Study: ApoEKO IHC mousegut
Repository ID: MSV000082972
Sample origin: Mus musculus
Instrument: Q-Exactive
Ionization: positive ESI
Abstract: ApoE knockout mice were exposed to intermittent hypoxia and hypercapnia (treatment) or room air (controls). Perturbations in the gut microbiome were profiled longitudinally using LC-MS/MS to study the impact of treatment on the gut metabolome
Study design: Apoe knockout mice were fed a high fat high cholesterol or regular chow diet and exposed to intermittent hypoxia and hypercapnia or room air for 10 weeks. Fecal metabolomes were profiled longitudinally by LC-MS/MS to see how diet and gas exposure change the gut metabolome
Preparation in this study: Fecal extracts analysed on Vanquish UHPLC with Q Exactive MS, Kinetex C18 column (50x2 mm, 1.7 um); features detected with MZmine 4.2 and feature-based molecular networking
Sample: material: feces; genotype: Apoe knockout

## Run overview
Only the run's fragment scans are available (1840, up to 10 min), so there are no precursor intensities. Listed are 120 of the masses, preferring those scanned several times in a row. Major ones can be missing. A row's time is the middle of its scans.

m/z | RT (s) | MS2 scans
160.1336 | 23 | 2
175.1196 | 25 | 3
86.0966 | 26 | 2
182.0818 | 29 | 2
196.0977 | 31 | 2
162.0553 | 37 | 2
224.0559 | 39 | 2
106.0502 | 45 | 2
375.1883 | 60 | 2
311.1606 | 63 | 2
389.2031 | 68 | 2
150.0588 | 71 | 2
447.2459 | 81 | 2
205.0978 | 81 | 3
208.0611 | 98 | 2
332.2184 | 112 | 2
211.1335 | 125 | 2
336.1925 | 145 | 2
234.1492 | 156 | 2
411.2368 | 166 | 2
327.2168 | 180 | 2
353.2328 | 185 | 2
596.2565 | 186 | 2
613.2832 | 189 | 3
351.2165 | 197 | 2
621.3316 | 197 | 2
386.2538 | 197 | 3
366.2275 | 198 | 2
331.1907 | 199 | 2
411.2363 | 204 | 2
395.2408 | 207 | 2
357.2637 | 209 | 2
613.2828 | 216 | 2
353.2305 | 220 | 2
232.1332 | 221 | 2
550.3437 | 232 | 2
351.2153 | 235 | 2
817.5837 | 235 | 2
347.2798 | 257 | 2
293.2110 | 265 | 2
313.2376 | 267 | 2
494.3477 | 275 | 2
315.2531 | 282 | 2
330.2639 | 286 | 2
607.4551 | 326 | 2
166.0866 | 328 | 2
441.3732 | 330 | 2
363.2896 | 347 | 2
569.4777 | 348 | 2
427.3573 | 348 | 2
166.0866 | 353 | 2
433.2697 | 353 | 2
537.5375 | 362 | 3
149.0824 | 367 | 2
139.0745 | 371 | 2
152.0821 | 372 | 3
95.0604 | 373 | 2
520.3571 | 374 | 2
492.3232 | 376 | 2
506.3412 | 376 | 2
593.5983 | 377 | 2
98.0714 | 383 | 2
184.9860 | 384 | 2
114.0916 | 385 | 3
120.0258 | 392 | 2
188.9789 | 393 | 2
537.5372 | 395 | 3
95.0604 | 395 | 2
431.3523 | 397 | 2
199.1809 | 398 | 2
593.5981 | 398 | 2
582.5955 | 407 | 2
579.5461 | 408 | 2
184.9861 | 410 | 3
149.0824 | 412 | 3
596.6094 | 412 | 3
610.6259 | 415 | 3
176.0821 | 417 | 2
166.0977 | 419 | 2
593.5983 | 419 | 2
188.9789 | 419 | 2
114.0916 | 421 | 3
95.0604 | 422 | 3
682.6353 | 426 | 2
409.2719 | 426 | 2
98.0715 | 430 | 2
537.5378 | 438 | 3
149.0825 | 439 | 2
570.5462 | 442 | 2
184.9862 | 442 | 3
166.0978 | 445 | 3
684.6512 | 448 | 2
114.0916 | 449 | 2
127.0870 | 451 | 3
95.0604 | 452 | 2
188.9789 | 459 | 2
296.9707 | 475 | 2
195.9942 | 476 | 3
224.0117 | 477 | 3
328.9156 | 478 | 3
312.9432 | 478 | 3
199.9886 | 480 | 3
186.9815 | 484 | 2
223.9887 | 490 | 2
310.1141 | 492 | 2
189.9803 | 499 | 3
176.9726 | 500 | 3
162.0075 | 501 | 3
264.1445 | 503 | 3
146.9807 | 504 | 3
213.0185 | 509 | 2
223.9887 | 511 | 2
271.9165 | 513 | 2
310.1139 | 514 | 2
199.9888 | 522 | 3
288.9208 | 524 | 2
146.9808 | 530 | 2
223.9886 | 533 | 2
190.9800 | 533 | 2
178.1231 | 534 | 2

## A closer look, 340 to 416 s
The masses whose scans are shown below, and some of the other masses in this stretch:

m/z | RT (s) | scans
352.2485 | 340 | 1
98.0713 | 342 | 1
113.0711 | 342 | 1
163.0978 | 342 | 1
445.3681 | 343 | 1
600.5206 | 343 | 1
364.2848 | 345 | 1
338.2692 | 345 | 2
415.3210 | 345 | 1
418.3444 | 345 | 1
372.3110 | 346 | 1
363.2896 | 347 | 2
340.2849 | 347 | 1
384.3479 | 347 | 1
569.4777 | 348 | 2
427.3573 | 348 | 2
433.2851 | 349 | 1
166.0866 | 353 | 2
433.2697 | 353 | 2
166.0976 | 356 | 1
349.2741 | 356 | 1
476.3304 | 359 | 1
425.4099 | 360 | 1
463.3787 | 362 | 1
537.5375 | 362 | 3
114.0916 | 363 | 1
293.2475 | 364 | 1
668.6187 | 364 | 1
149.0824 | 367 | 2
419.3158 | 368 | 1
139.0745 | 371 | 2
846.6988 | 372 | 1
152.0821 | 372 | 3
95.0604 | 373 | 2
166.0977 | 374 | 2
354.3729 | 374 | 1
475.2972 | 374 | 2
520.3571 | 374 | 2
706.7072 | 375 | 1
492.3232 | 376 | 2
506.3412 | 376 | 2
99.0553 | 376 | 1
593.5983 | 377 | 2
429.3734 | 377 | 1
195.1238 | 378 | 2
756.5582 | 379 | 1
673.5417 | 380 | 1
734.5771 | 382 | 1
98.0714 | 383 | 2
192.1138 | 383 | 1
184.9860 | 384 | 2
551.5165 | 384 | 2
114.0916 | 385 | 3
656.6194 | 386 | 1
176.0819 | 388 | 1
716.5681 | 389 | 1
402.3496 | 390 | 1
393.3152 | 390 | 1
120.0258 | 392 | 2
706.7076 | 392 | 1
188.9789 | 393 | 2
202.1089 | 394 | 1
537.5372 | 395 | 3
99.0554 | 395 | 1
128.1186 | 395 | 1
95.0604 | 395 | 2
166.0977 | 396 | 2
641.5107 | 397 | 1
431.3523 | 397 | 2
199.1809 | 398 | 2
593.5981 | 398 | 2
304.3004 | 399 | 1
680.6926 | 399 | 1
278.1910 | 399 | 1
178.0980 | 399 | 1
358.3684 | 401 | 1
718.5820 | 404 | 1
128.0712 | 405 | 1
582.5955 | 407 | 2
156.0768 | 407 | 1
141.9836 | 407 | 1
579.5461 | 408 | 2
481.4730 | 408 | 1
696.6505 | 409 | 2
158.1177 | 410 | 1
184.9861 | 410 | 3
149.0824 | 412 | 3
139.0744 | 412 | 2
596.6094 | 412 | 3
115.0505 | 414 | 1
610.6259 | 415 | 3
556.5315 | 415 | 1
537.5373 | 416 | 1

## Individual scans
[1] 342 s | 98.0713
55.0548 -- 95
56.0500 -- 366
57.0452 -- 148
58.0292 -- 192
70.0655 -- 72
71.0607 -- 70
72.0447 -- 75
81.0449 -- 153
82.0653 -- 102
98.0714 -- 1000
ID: Ion formula C4H8N3+; adduct and structure open.
Peak assignments: 56.0500 C3H6N+; 57.0452 C2H5N2+; 71.0607 C3H7N2+; 81.0449 C4H5N2+; 98.0714 C4H8N3+ precursor

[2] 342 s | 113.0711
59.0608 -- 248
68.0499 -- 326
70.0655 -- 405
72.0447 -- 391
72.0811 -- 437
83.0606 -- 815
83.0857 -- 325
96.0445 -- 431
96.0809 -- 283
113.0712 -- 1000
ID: Ion formula C5H9N2O+; adduct and structure open.
Peak assignments: 59.0608 C2H7N2+; 68.0499 C4H6N+; 70.0655 C4H8N+; 72.0447 C3H6NO+; 83.0606 C4H7N2+; 96.0445 C5H6NO+; 113.0712 C5H9N2O+ precursor

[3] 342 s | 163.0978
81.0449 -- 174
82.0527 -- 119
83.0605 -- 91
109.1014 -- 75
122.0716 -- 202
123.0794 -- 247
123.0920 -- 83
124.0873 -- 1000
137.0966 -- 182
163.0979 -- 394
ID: Ion formula C8H11N4+; adduct and structure open.
Peak assignments: 81.0449 C4H5N2+; 83.0605 C4H7N2+; 122.0716 C6H8N3+; 123.0794 C6H9N3+•; 123.0920 C7H11N2+; 124.0873 C6H10N3+; 163.0979 C8H11N4+ precursor

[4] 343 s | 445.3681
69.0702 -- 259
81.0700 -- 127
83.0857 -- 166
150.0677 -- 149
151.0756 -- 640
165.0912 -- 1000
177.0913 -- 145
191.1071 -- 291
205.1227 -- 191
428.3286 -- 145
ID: Tentative composition C29H49O3+. Class: Prenol lipids.
Candidates for C29H48O3 [M+H]+, with the chance of each: Cc1c(C)c2c(c(C)c1O)CC(=O)C(C)(CCCC(C)CCCC(C)CCCC(C)C)O2, p=0.04; Cc1c(C)c2c(c(C)c1O)CCC(C)(CCCC(C)CCCC(C)CCCC1(C)CO1)O2 (in silico), p=0.03; Cc1c(C)c2c(c(C)c1O)CCC(C)(CCCC(C)CCCC(C)CCCC(C)C=O)O2 (in silico), p=0.03; none of these, p=0.90
Peak assignments: 69.0702 C5H9+; 81.0700 C6H9+; 83.0857 C6H11+; 150.0677 C9H10O2+•; 151.0756 C9H11O2+; 165.0912 C10H13O2+; 177.0913 C11H13O2+; 191.1071 C12H15O2+; 205.1227 C13H17O2+

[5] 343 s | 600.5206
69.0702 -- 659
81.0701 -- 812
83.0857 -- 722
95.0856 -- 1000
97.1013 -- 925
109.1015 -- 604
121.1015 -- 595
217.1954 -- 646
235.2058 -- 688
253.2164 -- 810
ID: Ion C35H70NO6+, likely [M+NH4]+ of C35H66O6; structure open.
Peak assignments: 69.0702 C5H9+; 81.0701 C6H9+; 83.0857 C6H11+; 95.0856 C7H11+; 97.1013 C7H13+; 109.1015 C8H13+; 217.1954 C16H25+; 235.2058 C16H27O+; 253.2164 C16H29O2+

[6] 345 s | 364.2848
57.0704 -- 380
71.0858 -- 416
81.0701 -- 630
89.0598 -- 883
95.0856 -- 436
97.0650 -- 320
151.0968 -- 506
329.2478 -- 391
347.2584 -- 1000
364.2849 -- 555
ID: Ion formula C22H38NO3+; adduct and structure open.
Peak assignments: 57.0704 C4H9+; 71.0858 C5H11+; 81.0701 C6H9+; 95.0856 C7H11+; 97.0650 C6H9O+; 329.2478 C22H33O2+; 347.2584 C22H35O3+; 364.2849 C22H38NO3+ precursor

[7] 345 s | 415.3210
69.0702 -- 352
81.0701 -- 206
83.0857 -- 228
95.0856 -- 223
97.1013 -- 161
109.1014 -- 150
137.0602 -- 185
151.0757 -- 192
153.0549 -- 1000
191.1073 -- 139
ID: Ion formula C27H43O3+; adduct and structure open. Class: Prenol lipids.
Peak assignments: 69.0702 C5H9+; 81.0701 C6H9+; 83.0857 C6H11+; 95.0856 C7H11+; 97.1013 C7H13+; 109.1014 C8H13+; 137.0602 C8H9O2+; 151.0757 C9H11O2+; 153.0549 C8H9O3+; 191.1073 C12H15O2+

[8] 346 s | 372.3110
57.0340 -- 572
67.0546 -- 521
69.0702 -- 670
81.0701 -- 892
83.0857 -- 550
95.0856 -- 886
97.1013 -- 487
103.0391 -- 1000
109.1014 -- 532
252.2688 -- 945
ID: Ion formula C21H42NO4+; adduct and structure open.
Peak assignments: 57.0340 C3H5O+; 67.0546 C5H7+; 69.0702 C5H9+; 81.0701 C6H9+; 83.0857 C6H11+; 95.0856 C7H11+; 97.1013 C7H13+; 103.0391 C4H7O3+; 109.1014 C8H13+; 252.2688 C17H34N+

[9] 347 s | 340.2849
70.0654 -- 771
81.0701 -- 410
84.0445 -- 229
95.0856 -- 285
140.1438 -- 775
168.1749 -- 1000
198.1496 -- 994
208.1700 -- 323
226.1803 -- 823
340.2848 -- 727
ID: Ion formula C20H38NO3+; adduct and structure open.
Peak assignments: 70.0654 C4H8N+; 81.0701 C6H9+; 84.0445 C4H6NO+; 95.0856 C7H11+; 140.1438 C9H18N+; 168.1749 C11H22N+; 198.1496 C11H20NO2+; 208.1700 C13H22NO+; 226.1803 C13H24NO2+; 340.2848 C20H38NO3+ precursor

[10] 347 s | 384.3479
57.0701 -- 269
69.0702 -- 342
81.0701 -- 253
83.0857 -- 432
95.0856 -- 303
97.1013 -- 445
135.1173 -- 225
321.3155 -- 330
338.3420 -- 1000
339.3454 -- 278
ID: Ion C23H46NO3+, likely [M+H]+ of C23H45NO3; structure open.
Peak assignments: 57.0701 C4H9+; 69.0702 C5H9+; 81.0701 C6H9+; 83.0857 C6H11+; 95.0856 C7H11+; 97.1013 C7H13+; 135.1173 C10H15+; 321.3155 C22H41O+; 338.3420 C22H44NO+

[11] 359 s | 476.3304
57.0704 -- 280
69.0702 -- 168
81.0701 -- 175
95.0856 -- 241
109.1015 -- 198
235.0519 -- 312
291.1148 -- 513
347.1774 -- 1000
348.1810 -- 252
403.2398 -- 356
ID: Fragments with one fitting formula: 109.1015 C8H13+, 95.0856 C7H11+, 81.0701 C6H9+, 69.0702 C5H9+, 57.0704 C4H9+.

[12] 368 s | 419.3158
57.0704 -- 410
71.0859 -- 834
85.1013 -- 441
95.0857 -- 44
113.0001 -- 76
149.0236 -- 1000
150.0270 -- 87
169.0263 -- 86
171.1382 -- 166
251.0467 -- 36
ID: Formula candidates: C26H43O4+ 0.80. If C26H43O4+: fragment formulas: 171.1382 C10H19O2+, 149.0236 C8H5O3+, 95.0857 C7H11+, 85.1013 C6H13+, 71.0859 C5H11+, 57.0704 C4H9+.

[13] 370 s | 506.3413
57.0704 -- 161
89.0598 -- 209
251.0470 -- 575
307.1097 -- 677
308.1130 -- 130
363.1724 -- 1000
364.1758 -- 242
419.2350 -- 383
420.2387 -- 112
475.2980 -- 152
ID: Fragments with one fitting formula: 89.0598 C4H9O2+, 57.0704 C4H9+. Possible markers: 89.0598 (polyethylene glycol unit).

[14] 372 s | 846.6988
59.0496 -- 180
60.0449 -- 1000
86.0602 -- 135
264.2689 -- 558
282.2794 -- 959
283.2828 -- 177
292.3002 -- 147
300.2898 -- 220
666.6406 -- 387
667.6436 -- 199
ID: Fragments with one fitting formula: 86.0602 C4H8NO+, 60.0449 C2H6NO+, 59.0496 C3H7O+.

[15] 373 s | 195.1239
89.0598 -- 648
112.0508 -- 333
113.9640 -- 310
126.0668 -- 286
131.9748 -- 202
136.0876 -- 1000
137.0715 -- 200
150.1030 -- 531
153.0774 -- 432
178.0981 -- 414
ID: Tentative composition C9H15N4O+. Another ion of the same compound would help confirm this.
Peak assignments: 112.0508 C4H6N3O+; 126.0668 C5H8N3O+; 136.0876 C7H10N3+; 137.0715 C7H9N2O+; 150.1030 C8H12N3+; 153.0774 C6H9N4O+; 178.0981 C9H12N3O+

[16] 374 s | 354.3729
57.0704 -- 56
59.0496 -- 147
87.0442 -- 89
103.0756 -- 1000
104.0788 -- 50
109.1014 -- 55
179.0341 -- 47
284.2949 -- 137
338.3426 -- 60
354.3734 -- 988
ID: Fragments with one fitting formula: 109.1014 C8H13+, 103.0756 C5H11O2+, 87.0442 C4H7O2+, 59.0496 C3H7O+, 57.0704 C4H9+.

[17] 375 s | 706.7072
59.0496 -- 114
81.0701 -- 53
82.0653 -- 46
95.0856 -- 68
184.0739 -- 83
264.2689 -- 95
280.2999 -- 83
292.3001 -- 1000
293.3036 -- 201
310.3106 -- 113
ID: Likely the lipid Cer 46:1;O2 (C46H91NO3, [M+H]+).
Peak assignments: 59.0496 C3H7O+; 81.0701 C6H9+; 82.0653 C5H8N+; 95.0856 C7H11+; 264.2689 C18H34N+; 280.2999 C19H38N+; 292.3001 C20H38N+; 310.3106 C20H40NO+

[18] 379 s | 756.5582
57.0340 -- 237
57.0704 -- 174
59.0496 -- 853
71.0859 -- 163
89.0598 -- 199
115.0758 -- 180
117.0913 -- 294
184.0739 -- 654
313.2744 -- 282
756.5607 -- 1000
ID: Fragments with one fitting formula: 117.0913 C6H13O2+, 115.0758 C6H11O2+, 89.0598 C4H9O2+, 71.0859 C5H11+, 59.0496 C3H7O+, 57.0704 C4H9+, 57.0340 C3H5O+. Possible markers: 89.0598 (polyethylene glycol unit). Formula candidates: C49H74NO5+ 0.12.

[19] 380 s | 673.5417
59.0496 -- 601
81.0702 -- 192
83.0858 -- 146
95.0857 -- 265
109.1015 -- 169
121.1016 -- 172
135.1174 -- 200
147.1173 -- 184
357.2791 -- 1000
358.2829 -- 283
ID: Ion C42H73O6+, likely [M+H]+ of C42H72O6; structure open.
Peak assignments: 59.0496 C3H7O+; 81.0702 C6H9+; 83.0858 C6H11+; 95.0857 C7H11+; 109.1015 C8H13+; 135.1174 C10H15+; 147.1173 C11H15+; 357.2791 C24H37O2+

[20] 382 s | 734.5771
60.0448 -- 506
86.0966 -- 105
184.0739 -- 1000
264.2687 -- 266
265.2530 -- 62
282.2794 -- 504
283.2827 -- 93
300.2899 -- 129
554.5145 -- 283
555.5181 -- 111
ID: Neutral losses: C6H12O6 to 554.5145. Fragments with one fitting formula: 86.0966 C5H12N+, 60.0448 C2H6NO+.

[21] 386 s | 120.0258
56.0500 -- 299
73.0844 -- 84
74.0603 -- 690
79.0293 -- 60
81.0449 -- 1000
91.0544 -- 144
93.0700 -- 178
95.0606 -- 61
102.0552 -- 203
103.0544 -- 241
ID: No annotation.

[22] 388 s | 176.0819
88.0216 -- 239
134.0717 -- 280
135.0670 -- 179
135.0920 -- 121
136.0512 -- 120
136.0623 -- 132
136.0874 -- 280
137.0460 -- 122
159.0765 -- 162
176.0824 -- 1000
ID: Tentative composition C9H10N3O+.

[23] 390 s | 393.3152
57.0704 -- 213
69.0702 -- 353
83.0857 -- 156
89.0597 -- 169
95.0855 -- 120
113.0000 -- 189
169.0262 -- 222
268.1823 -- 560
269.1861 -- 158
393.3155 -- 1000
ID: Tentative composition C28H41O+.
Peak assignments: 57.0704 C4H9+; 69.0702 C5H9+; 83.0857 C6H11+; 95.0855 C7H11+; 268.1823 C19H24O+•; 393.3155 C28H41O+ precursor

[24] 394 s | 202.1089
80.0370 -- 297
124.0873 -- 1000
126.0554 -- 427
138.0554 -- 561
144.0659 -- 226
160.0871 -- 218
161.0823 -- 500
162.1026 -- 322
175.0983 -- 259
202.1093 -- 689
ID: Tentative composition C10H12N5+. The call may need more than this one scan.
Peak assignments: 80.0370 C4H4N2+•; 124.0873 C6H10N3+; 160.0871 C9H10N3+; 161.0823 C8H9N4+; 162.1026 C9H12N3+; 175.0983 C9H11N4+; 202.1093 C10H12N5+ precursor

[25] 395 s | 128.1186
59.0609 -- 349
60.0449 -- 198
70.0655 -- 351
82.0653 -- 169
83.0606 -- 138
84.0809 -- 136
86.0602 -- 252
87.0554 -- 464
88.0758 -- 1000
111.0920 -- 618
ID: Tentative composition C6H14N3+. Another ion of the same compound would help confirm this.

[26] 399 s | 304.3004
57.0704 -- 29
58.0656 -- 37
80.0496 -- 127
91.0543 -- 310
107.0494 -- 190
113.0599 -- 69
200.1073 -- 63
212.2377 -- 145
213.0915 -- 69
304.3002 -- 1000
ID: [M]+ of C21H38N; a weak lead is Benzododecinium, CCCCCCCCCCCC[N+](C)(C)Cc1ccccc1 or something close to it.
Peak assignments: 57.0704 C4H9+; 58.0656 C3H8N+; 80.0496 C5H6N+; 91.0543 C7H7+; 212.2377 C14H30N+; 304.3002 C21H38N+ precursor

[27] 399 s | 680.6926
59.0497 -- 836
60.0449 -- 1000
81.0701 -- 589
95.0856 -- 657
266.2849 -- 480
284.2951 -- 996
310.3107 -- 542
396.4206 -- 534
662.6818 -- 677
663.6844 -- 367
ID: Tentatively the lipid Cer 44:0;O2 (C44H89NO3, [M+H]+).
Peak assignments: 59.0497 C3H7O+; 60.0449 C2H6NO+; 81.0701 C6H9+; 95.0856 C7H11+; 266.2849 C18H36N+; 284.2951 C18H38NO+; 310.3107 C20H40NO+; 396.4206 C26H54NO+; 662.6818 C44H88NO2+

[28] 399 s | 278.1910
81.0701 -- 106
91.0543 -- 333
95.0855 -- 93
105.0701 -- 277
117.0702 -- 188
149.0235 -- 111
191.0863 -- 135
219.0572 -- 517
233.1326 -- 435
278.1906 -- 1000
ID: Ion formula C20H24N+; adduct and structure open. Class: Dibenzocycloheptenes.
Peak assignments: 81.0701 C6H9+; 91.0543 C7H7+; 95.0855 C7H11+; 105.0701 C8H9+; 117.0702 C9H9+; 191.0863 C15H11+; 233.1326 C18H17+; 278.1906 C20H24N+ precursor

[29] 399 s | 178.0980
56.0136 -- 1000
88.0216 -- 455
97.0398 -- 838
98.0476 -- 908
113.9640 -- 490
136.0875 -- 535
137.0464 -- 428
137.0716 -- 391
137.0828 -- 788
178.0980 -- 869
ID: Tentative composition C9H12N3O+. The call may need more than this one scan.
Peak assignments: 56.0136 C2H2NO+; 97.0398 C4H5N2O+; 136.0875 C7H10N3+; 137.0716 C7H9N2O+; 178.0980 C9H12N3O+ precursor

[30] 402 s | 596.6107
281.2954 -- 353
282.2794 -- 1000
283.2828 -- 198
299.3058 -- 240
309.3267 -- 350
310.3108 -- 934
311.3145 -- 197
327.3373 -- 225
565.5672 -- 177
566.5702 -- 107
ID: [M+NH4]+ of C37H74N2O2; a weak lead is N-[2-(heptadecanoylamino)ethyl]octadecanamide, CCCCCCCCCCCCCCCCCC(=O)NCCNC(=O)CCCCCCCCCCCCCCCC or something close to it.
Peak assignments: 281.2954 C18H37N2+; 282.2794 C18H36NO+; 299.3058 C18H39N2O+; 309.3267 C20H41N2+; 310.3108 C20H40NO+; 327.3373 C20H43N2O+; 565.5672 C36H73N2O2+

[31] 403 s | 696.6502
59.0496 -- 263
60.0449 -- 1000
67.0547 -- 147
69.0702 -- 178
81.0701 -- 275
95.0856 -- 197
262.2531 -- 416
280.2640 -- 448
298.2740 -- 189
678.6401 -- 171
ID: Ion C43H86NO5+, likely [M+H]+ of C43H85NO5; structure open.
Peak assignments: 59.0496 C3H7O+; 60.0449 C2H6NO+; 67.0547 C5H7+; 69.0702 C5H9+; 81.0701 C6H9+; 95.0856 C7H11+; 262.2531 C18H32N+; 280.2640 C18H34NO+; 298.2740 C18H36NO2+; 678.6401 C43H84NO4+

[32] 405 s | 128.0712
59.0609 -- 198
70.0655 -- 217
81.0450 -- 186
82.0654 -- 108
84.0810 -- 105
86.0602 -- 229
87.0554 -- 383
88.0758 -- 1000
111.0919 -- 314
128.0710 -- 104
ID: Tentative composition C6H10NO2+.
Peak assignments: 70.0655 C4H8N+; 82.0654 C5H8N+; 84.0810 C5H10N+; 86.0602 C4H8NO+; 128.0710 C6H10NO2+ precursor

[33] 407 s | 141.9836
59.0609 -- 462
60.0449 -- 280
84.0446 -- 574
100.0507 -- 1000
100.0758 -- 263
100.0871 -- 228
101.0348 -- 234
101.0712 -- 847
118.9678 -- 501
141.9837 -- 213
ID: Not annotated.

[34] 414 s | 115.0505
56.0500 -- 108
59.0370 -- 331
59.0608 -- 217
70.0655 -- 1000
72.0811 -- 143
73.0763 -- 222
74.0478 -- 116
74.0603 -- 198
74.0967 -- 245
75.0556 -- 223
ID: Tentative composition C4H7N2O2+. The call may need more than this one scan.

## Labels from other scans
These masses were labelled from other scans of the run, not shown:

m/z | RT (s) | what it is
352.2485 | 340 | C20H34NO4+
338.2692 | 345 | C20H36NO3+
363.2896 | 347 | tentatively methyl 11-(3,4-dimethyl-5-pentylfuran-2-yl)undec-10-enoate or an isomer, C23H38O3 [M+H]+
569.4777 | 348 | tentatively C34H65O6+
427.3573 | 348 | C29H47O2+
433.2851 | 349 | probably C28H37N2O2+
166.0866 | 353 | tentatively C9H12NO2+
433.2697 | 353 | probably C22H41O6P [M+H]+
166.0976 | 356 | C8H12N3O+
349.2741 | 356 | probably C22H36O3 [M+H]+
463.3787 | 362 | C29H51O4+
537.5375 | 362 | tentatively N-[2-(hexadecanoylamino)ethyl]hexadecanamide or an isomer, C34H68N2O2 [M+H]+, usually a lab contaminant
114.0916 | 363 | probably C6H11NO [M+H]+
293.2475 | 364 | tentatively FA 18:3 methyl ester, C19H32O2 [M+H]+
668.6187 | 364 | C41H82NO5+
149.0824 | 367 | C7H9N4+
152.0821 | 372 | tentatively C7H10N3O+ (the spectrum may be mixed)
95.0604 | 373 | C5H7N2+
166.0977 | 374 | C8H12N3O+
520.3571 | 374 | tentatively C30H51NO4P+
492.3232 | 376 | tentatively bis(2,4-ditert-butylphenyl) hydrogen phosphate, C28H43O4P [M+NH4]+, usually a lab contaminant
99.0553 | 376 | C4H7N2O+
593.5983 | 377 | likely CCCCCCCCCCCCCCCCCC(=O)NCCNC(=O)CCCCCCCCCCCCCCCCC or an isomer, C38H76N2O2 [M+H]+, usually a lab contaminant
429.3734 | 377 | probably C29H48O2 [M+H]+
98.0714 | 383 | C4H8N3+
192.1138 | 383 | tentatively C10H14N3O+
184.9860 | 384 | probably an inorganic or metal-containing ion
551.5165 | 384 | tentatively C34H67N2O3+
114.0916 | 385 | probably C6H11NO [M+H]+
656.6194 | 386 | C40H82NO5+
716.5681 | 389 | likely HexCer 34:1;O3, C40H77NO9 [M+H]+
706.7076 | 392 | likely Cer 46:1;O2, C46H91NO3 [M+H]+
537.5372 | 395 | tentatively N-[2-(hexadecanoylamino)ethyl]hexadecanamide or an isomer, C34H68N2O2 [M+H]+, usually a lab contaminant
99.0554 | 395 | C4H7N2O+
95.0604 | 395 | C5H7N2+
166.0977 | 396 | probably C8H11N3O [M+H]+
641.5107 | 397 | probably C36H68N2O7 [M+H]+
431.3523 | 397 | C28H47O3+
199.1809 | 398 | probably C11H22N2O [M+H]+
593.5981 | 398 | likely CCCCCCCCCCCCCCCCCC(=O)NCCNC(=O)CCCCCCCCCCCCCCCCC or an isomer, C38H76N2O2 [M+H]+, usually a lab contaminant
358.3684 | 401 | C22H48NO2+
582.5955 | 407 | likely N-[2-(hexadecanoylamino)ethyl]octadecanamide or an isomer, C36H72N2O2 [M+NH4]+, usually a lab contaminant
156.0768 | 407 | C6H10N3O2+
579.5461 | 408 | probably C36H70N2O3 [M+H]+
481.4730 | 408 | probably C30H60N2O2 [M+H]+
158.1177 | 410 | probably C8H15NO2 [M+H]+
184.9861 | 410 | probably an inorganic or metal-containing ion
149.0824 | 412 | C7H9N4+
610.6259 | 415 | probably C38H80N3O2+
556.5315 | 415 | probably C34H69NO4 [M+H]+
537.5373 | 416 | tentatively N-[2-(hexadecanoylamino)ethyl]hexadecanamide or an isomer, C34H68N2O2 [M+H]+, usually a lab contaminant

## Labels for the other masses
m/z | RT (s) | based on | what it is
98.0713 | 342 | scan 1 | C4H8N3+
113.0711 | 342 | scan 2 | C5H9N2O+
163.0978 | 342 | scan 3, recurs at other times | C8H11N4+ (perhaps background, or a peak's tail)
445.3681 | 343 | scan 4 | tentatively C29H49O3+
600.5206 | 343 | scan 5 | probably C35H66O6 [M+NH4]+
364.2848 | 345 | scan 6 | C22H38NO3+
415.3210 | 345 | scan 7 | C27H43O3+
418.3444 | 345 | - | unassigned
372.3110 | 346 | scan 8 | C21H42NO4+
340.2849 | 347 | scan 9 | C20H38NO3+
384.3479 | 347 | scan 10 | probably C23H45NO3 [M+H]+
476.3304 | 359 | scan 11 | unassigned
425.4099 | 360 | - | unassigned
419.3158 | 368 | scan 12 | unassigned
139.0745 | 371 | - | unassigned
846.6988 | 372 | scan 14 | unassigned
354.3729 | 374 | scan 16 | unassigned
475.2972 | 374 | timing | probably [M+H]+ of the molecule that gives 492.3232 (C28H43O4P), usually a lab contaminant
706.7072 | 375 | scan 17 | likely Cer 46:1;O2, C46H91NO3 [M+H]+
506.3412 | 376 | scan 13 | unassigned
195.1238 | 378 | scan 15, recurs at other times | tentatively C9H15N4O+ (perhaps background, or a peak's tail)
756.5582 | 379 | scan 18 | unassigned
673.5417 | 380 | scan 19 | probably C42H72O6 [M+H]+
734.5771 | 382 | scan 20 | unassigned
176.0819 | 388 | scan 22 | tentatively C9H10N3O+
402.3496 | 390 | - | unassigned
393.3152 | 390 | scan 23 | tentatively C28H41O+
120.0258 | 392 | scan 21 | unassigned
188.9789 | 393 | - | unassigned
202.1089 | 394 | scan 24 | tentatively C10H12N5+
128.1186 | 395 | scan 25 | tentatively C6H14N3+
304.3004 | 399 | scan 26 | tentatively Benzododecinium or an isomer, C21H38N [M]+, usually a lab contaminant
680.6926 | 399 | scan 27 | tentatively Cer 44:0;O2, C44H89NO3 [M+H]+
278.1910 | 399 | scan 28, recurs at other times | C20H24N+ (perhaps background, or a peak's tail)
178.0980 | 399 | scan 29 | tentatively C9H12N3O+
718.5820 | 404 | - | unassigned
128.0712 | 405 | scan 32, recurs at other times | tentatively C6H10NO2+ (perhaps background, or a peak's tail)
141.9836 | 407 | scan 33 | unassigned
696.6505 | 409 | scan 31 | probably C43H85NO5 [M+H]+
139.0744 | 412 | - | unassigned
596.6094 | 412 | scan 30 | tentatively N-[2-(heptadecanoylamino)ethyl]octadecanamide or an isomer, C37H74N2O2 [M+NH4]+, usually a lab contaminant
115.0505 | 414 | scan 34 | tentatively C4H7N2O2+

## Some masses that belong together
- At 376 s, 2 masses probably come from one molecule, tentatively bis(2,4-ditert-butylphenyl) hydrogen phosphate (C28H43O4P), usually a lab contaminant: 492.3232 [M+NH4]+ and 475.2972 [M+H]+.